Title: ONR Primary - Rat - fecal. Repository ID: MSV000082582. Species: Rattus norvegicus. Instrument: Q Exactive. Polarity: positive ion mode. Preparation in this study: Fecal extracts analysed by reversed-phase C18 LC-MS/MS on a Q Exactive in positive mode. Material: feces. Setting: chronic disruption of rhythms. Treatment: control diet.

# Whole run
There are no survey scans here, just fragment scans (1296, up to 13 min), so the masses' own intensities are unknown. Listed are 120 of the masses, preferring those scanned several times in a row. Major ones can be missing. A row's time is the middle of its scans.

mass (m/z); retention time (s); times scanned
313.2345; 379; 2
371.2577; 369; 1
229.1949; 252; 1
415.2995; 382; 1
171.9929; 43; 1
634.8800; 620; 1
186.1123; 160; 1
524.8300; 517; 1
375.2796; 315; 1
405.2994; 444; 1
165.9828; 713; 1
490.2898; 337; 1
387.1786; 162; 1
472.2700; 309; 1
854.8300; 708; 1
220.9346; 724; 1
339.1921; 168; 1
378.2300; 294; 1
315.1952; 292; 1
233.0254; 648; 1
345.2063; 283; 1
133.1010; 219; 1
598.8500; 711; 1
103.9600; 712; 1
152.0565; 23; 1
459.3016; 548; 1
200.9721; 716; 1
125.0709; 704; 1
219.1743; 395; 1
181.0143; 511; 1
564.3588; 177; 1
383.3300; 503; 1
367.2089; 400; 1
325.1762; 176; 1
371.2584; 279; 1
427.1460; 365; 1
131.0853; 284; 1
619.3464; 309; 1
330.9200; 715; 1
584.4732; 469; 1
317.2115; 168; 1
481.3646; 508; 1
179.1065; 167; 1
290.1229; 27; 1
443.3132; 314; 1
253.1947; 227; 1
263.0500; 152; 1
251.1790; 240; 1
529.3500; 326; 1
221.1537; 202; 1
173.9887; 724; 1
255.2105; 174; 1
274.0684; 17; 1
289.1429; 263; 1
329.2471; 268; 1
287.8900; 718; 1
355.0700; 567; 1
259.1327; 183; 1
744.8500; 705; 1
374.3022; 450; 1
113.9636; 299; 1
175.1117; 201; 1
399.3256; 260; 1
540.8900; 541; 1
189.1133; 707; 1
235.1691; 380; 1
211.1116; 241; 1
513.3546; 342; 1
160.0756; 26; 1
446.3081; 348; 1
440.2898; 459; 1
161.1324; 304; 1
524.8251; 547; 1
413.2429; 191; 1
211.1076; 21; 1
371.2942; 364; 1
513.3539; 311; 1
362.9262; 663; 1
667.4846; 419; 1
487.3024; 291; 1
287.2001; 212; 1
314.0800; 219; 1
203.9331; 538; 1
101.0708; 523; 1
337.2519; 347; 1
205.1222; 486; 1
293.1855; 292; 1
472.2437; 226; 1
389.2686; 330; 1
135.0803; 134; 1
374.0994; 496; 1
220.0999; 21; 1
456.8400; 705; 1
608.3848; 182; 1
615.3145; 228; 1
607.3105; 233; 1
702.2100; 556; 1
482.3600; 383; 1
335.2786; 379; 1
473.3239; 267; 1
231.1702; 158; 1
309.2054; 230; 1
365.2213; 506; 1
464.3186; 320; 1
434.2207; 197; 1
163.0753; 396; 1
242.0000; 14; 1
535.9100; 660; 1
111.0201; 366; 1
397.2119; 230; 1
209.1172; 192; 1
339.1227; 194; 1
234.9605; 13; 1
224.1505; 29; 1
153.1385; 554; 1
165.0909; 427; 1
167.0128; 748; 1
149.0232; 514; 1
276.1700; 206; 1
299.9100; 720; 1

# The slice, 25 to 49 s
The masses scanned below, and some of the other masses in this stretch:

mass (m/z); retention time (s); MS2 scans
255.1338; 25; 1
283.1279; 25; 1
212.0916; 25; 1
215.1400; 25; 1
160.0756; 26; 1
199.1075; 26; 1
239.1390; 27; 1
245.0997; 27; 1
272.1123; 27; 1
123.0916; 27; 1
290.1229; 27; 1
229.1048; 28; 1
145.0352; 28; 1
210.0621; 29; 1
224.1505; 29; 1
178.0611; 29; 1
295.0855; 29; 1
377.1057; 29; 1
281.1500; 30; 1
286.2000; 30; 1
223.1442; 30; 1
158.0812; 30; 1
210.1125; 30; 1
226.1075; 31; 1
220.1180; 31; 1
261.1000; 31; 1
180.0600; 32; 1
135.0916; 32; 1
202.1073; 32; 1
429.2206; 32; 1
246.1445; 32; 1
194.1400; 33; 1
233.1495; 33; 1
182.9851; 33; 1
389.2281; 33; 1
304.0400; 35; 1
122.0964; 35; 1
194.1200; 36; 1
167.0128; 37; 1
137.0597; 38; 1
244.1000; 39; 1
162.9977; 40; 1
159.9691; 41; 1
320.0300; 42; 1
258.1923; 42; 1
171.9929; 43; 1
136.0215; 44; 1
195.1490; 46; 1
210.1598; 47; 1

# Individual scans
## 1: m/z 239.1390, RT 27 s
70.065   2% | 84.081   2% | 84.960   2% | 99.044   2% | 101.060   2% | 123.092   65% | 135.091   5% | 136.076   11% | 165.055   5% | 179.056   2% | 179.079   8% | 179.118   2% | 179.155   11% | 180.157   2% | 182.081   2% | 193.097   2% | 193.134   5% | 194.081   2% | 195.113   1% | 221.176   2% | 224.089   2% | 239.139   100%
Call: Ion C12H19N2O3+, likely [M+H]+ of C12H18N2O3; structure open.
Assigned peaks: 123.092 C7H11N2+; 135.091 C8H11N2+; 136.076 C8H10NO+; 165.055 C9H9O3+ (C3H10N2 lost); 193.134 C11H17N2O+ (CH2O2 lost); 239.139 precursor
Structure candidates for C12H18N2O3 [M+H]+, most likely first: NCCCNC(Cc1ccc(O)cc1)C(=O)O 37%; something else 63%

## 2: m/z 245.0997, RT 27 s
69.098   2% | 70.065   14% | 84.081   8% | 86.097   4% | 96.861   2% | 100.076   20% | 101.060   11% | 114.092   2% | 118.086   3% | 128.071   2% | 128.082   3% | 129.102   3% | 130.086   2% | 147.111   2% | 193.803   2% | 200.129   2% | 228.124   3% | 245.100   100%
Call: Fragments with one fitting formula: 129.102 C6H13N2O+, 128.071 C6H10NO2+, 114.092 C6H12NO+, 101.060 C5H9O2+, 100.076 C5H10NO+, 86.097 C5H12N+, 84.081 C5H10N+, 70.065 C4H8N+. Formula: undetermined. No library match.

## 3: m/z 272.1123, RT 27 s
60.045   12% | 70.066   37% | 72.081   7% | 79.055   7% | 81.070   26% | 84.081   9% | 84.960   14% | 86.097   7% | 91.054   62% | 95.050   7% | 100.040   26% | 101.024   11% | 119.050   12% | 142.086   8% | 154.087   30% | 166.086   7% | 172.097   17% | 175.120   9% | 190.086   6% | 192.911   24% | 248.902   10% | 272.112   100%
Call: Ion formula probably C12H18NO6+. This ion alone may not settle the call.
Assigned peaks: 60.045 C2H6NO+; 70.066 C4H8N+; 72.081 C4H10N+; 79.055 C6H7+; 81.070 C6H9+; 84.081 C5H10N+; 86.097 C5H12N+; 91.054 C7H7+; 95.050 C6H7O+; 100.040 C4H6NO2+; 101.024 C4H5O3+; 119.050 C8H7O+; 142.086 C7H12NO2+; 154.087 C8H12NO2+; 166.086 C9H12NO2+; 172.097 C8H14NO3+; 190.086 C11H12NO2+; 272.112 precursor

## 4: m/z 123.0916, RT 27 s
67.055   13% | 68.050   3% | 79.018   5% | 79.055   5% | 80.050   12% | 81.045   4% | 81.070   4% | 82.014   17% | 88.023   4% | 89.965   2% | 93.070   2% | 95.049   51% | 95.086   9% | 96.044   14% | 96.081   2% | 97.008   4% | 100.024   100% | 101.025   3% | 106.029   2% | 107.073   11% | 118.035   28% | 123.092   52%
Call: Ion formula probably C7H11N2+. A better scan would help confirm this.

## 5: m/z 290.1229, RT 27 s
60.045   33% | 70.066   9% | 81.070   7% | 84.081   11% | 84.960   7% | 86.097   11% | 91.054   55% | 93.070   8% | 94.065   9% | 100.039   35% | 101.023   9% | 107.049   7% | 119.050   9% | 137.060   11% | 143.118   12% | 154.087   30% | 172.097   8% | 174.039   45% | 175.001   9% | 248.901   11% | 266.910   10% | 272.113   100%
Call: Ion formula probably C12H20NO7+.
Assigned peaks: 60.045 C2H6NO+; 70.066 C4H8N+; 81.070 C6H9+; 84.081 C5H10N+; 86.097 C5H12N+; 91.054 C7H7+; 93.070 C7H9+; 94.065 C6H8N+; 100.039 C4H6NO2+; 101.023 C4H5O3+; 107.049 C7H7O+; 119.050 C8H7O+; 137.060 C8H9O2+; 154.087 C8H12NO2+; 172.097 C8H14NO3+; 174.039 C6H8NO5+; 272.113 C12H18NO6+ (H2O lost)

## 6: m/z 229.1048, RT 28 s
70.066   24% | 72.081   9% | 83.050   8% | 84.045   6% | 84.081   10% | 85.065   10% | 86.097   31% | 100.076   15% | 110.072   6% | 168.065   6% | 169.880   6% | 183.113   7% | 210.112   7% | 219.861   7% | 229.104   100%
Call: Fragments with one fitting formula: 168.065 C8H10NO3+, 100.076 C5H10NO+, 86.097 C5H12N+, 85.065 C5H9O+, 84.081 C5H10N+, 84.045 C4H6NO+, 72.081 C4H10N+, 70.066 C4H8N+. Formula: undetermined. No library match.

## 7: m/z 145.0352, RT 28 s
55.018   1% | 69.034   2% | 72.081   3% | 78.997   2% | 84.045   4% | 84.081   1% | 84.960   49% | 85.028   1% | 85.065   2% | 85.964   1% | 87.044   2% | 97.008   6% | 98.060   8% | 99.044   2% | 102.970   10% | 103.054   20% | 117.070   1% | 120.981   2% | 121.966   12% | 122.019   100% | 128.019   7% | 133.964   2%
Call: Formula: undetermined. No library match.

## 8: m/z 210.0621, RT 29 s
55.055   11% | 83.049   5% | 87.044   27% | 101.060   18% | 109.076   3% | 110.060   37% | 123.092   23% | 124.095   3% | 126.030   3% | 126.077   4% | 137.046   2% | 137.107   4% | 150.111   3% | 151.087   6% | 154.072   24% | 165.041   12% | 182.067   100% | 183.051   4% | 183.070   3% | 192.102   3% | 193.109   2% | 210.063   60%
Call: Ion C7H8N5O3+, likely [M+H]+ of C7H7N5O3; structure open.
Assigned peaks: 55.055 C4H7+; 87.044 C4H7O2+; 154.072 C5H8N5O+ (C2O2 lost); 165.041 C6H5N4O2+ (CH3NO lost); 182.067 C6H8N5O2+ (CO lost); 183.051 C6H7N4O3+ (HCN lost); 210.063 precursor
Structure candidates for C7H7N5O3 [M+H]+, most likely first: 2-amino-8-methyl-3,5-dihydropteridine-4,6,7-trione, Cn1c(=O)c(=O)[nH]c2c(=O)[nH]c(N)nc21 19%; 2-amino-3-methyl-5,8-dihydropteridine-4,6,7-trione, Cn1c(N)nc2[nH]c(=O)c(=O)[nH]c2c1=O 8%; Taylorflavin A, Cn1nc2[nH]c(=O)n(C)c(=O)c2nc1=O 3%; something else 70%

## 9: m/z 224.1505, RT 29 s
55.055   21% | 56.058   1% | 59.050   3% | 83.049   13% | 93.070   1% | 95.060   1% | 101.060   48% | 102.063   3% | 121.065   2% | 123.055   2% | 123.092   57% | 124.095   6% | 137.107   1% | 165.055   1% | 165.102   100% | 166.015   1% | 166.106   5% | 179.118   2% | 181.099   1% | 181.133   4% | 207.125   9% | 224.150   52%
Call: Ion C10H18N5O+, likely [M+H]+ of C10H17N5O; structure open.
Assigned peaks: 55.055 C4H7+; 83.049 C5H7O+; 123.092 C7H11N2+; 165.102 C9H13N2O+ (CH5N3 lost); 207.125 C10H15N4O+ (NH3 lost); 224.150 precursor

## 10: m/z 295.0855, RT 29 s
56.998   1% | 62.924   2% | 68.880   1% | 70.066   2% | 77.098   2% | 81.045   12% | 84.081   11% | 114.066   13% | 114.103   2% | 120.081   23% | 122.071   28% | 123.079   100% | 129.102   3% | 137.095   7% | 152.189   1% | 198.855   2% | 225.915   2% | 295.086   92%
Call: Ion C12H15N4O3S+, likely [M+H]+ of C12H14N4O3S; structure open.
Assigned peaks: 81.045 C4H5N2+; 84.081 C5H10N+; 114.066 C4H8N3O+; 120.081 C8H10N+; 122.071 C6H8N3+; 123.079 C6H9N3+•; 295.086 precursor
Structure candidates for C12H14N4O3S [M+H]+, most likely first: Cc1ncc(Cn2c(C)c(CC(=O)O)sc2=O)c(N)n1 (in silico) 13%; something else 87%

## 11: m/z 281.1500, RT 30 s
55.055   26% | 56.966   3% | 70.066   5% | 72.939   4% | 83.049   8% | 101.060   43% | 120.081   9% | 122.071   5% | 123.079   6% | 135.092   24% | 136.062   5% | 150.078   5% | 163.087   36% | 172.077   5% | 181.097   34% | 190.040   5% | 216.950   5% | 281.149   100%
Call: Ion formula probably C14H21N2O4+. This ion alone may not settle the call.
Assigned peaks: 55.055 C4H7+; 70.066 C4H8N+; 83.049 C5H7O+; 101.060 C5H9O2+; 120.081 C8H10N+; 135.092 C8H11N2+; 150.078 C8H10N2O+•; 163.087 C9H11N2O+; 181.097 C9H13N2O2+; 281.149 precursor

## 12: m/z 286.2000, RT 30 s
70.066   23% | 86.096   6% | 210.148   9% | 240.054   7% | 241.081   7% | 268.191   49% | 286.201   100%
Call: Ranked ion formulas (unconfirmed): C15H28NO4+ 0.85. If right, neutral C15H27NO4, [M+H]+. Under C15H28NO4+: peaks explained: 268.191 C15H26NO3+, 86.096 C5H12N+, 70.066 C4H8N+. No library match.

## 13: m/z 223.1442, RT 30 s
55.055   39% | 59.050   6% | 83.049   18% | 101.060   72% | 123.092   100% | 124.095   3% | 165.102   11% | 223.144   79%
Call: Ion formula probably C12H19N2O2+.
Assigned peaks: 55.055 C4H7+; 59.050 C3H7O+; 83.049 C5H7O+; 101.060 C5H9O2+; 123.092 C7H11N2+; 165.102 C9H13N2O+ (C3H6O lost); 223.144 precursor

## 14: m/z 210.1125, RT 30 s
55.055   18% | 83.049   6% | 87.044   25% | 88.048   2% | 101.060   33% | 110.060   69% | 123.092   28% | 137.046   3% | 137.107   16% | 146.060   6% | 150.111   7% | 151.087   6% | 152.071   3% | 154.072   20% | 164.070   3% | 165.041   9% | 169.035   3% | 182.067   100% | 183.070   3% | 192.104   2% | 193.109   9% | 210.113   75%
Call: Ion C11H16NO3+, likely [M+H]+ of C11H15NO3; structure open.

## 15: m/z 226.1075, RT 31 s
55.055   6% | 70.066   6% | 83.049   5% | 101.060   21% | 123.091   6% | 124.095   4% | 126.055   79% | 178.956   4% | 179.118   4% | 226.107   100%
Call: Ion C11H16NO4+, likely [M+H]+ of C11H15NO4; structure open.
Assigned peaks: 55.055 C4H7+; 70.066 C4H8N+; 83.049 C5H7O+; 101.060 C5H9O2+; 126.055 C6H8NO2+; 226.107 precursor
Structure candidates for C11H15NO4 [M+H]+, most likely first: 5-(3-hydroxy-2-methyl-4-oxo-1-pyridinyl)pentanoic acid, Cc1c(O)c(=O)ccn1CCCCC(=O)O 9%; Cc1cc(O)cc(=O)n1CCCCC(=O)O (in silico) 5%; something else 86%

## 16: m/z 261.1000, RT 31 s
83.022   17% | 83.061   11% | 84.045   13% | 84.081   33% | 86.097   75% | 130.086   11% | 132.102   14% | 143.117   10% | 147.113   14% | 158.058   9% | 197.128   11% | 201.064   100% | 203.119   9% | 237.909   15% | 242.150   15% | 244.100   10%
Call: Fragments with one fitting formula: 147.113 C6H15N2O2+, 132.102 C6H14NO2+, 86.097 C5H12N+, 84.081 C5H10N+, 84.045 C4H6NO+, 83.061 C4H7N2+. Formula: undetermined. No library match.

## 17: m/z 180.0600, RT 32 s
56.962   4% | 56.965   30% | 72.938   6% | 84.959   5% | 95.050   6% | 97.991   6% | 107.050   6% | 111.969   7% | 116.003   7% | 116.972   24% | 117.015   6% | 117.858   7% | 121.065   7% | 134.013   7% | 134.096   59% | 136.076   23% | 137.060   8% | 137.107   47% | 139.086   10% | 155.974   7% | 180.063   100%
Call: Fragments with one fitting formula: 121.065 C8H9O+, 107.050 C7H7O+. Formula: undetermined. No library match.

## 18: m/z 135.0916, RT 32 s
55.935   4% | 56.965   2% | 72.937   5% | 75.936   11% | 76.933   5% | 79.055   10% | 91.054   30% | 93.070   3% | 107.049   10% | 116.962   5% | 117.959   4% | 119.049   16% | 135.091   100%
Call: Ion formula C8H11N2+; adduct and structure open.

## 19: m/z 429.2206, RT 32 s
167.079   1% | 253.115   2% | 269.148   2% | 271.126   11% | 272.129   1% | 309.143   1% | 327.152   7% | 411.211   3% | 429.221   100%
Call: Ion formula probably C18H34N2NaO8+.
Assigned peaks: 167.079 C6H12N2NaO2+; 253.115 C10H18N2NaO4+; 269.148 C11H22N2NaO4+; 271.126 C10H20N2NaO5+; 327.152 C13H24N2NaO6+; 411.211 C18H32N2NaO7+ (H2O lost); 429.221 precursor

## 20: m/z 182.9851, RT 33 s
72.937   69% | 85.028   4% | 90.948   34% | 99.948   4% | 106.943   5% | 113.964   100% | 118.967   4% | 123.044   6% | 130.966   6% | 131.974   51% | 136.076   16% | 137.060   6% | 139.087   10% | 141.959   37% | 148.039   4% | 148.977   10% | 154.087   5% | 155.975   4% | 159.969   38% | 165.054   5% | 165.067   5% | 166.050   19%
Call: Probably not a sample metabolite as such: iron adduct ion, FeC5H7N2O2+.

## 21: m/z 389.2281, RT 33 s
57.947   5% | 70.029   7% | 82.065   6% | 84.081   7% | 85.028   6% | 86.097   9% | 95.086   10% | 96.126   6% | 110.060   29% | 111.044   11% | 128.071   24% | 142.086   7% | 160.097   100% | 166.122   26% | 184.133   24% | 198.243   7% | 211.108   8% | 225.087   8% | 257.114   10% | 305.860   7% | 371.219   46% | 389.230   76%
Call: Ion C18H33N2O7+, likely [M+H]+ of C18H32N2O7; structure open.
Assigned peaks: 70.029 C3H4NO+; 82.065 C5H8N+; 84.081 C5H10N+; 85.028 C4H5O2+; 86.097 C5H12N+; 95.086 C7H11+; 110.060 C6H8NO+; 111.044 C6H7O2+; 128.071 C6H10NO2+; 142.086 C7H12NO2+; 160.097 C7H14NO3+; 166.122 C10H16NO+; 184.133 C10H18NO2+; 211.108 C10H15N2O3+; 257.114 C11H17N2O5+; 371.219 C18H31N2O6+ (H2O lost); 389.230 precursor
Structure candidates for C18H32N2O7 [M+H]+, most likely first: COC(C(=O)NC1CCC(O)CN=C1O)C(O)C(O)C(O)C=CC(C)(C)C 14%; COC(C(=O)NC1CCC(O)CN(C)C1=O)C(O)C(O)C(O)C=CC(C)C 8%; CCC(C)C=CC(O)C(O)C(O)C(OC)C(=O)NC1CCC(O)CNC1=O 3%; something else 75%

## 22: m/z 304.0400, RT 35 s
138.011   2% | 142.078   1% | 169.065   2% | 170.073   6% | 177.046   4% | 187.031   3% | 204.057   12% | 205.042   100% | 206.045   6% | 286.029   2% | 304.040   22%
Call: Probably not a sample metabolite as such: calcium adduct ion, CaC17H12O3+.

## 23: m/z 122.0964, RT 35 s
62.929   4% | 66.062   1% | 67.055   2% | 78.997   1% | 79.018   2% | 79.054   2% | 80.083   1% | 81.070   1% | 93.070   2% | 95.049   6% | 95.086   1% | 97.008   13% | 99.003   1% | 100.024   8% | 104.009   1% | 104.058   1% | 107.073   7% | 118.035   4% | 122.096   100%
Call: Ion formula C8H12N+; adduct and structure open.

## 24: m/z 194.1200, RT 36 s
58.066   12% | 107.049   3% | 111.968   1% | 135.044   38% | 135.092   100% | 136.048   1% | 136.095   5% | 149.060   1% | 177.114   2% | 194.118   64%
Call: Ion C11H16NO2+, likely [M+H]+ of C11H15NO2; structure open.

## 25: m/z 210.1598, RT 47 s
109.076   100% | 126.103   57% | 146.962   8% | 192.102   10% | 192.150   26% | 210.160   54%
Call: Ion C11H20N3O+, likely [M+H]+ of C11H19N3O; structure open.
Assigned peaks: 109.076 C6H9N2+; 126.103 C6H12N3+ (C5H8O lost); 192.150 C11H18N3+ (H2O lost); 210.160 precursor

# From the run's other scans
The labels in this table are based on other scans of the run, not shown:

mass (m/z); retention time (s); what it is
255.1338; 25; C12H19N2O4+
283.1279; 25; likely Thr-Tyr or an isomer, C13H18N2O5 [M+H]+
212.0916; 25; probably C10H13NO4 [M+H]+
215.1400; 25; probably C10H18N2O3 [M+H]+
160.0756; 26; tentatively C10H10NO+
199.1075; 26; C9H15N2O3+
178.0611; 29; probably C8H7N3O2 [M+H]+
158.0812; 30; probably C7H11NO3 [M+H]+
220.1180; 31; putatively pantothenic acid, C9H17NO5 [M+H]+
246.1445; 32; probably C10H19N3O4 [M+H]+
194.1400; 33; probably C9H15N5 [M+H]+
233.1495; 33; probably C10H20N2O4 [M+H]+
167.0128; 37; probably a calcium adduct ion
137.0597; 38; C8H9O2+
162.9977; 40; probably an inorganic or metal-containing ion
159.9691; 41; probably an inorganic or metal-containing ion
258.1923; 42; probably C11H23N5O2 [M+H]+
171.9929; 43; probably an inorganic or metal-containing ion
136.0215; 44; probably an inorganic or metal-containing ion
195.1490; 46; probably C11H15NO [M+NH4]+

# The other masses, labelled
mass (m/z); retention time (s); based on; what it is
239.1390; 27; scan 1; probably C12H18N2O3 [M+H]+
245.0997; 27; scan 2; no label
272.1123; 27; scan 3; tentatively C12H18NO6+
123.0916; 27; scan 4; tentatively C7H11N2+
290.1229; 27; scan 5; tentatively C12H20NO7+
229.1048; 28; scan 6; no label
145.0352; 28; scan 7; no label
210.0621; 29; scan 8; probably C7H7N5O3 [M+H]+
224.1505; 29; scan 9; probably C10H17N5O [M+H]+
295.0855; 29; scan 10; probably C12H14N4O3S [M+H]+
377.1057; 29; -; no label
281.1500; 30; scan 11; tentatively C14H21N2O4+
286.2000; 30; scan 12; no label
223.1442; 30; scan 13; tentatively C12H19N2O2+
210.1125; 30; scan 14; probably C11H15NO3 [M+H]+
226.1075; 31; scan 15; probably C11H15NO4 [M+H]+
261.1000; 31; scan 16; no label
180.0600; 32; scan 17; no label
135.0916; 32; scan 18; probably C8H11N2+
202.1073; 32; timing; probably [M+H-H2O]+ of the molecule that gives 220.1180 (putatively pantothenic acid)
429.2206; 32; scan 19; tentatively C18H34N2NaO8+
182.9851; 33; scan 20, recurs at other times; probably an iron adduct ion (perhaps background, or a peak's tail)
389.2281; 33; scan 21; probably C18H32N2O7 [M+H]+
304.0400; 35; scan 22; probably a calcium adduct ion
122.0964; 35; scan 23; probably C8H12N+
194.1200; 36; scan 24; probably C11H15NO2 [M+H]+
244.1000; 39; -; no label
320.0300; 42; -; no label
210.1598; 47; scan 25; probably C11H19N3O [M+H]+

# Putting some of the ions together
- At 31 s, 2 masses probably come from one molecule, putatively pantothenic acid (C9H17NO5): 220.1180 [M+H]+ and 202.1073 [M+H-H2O]+.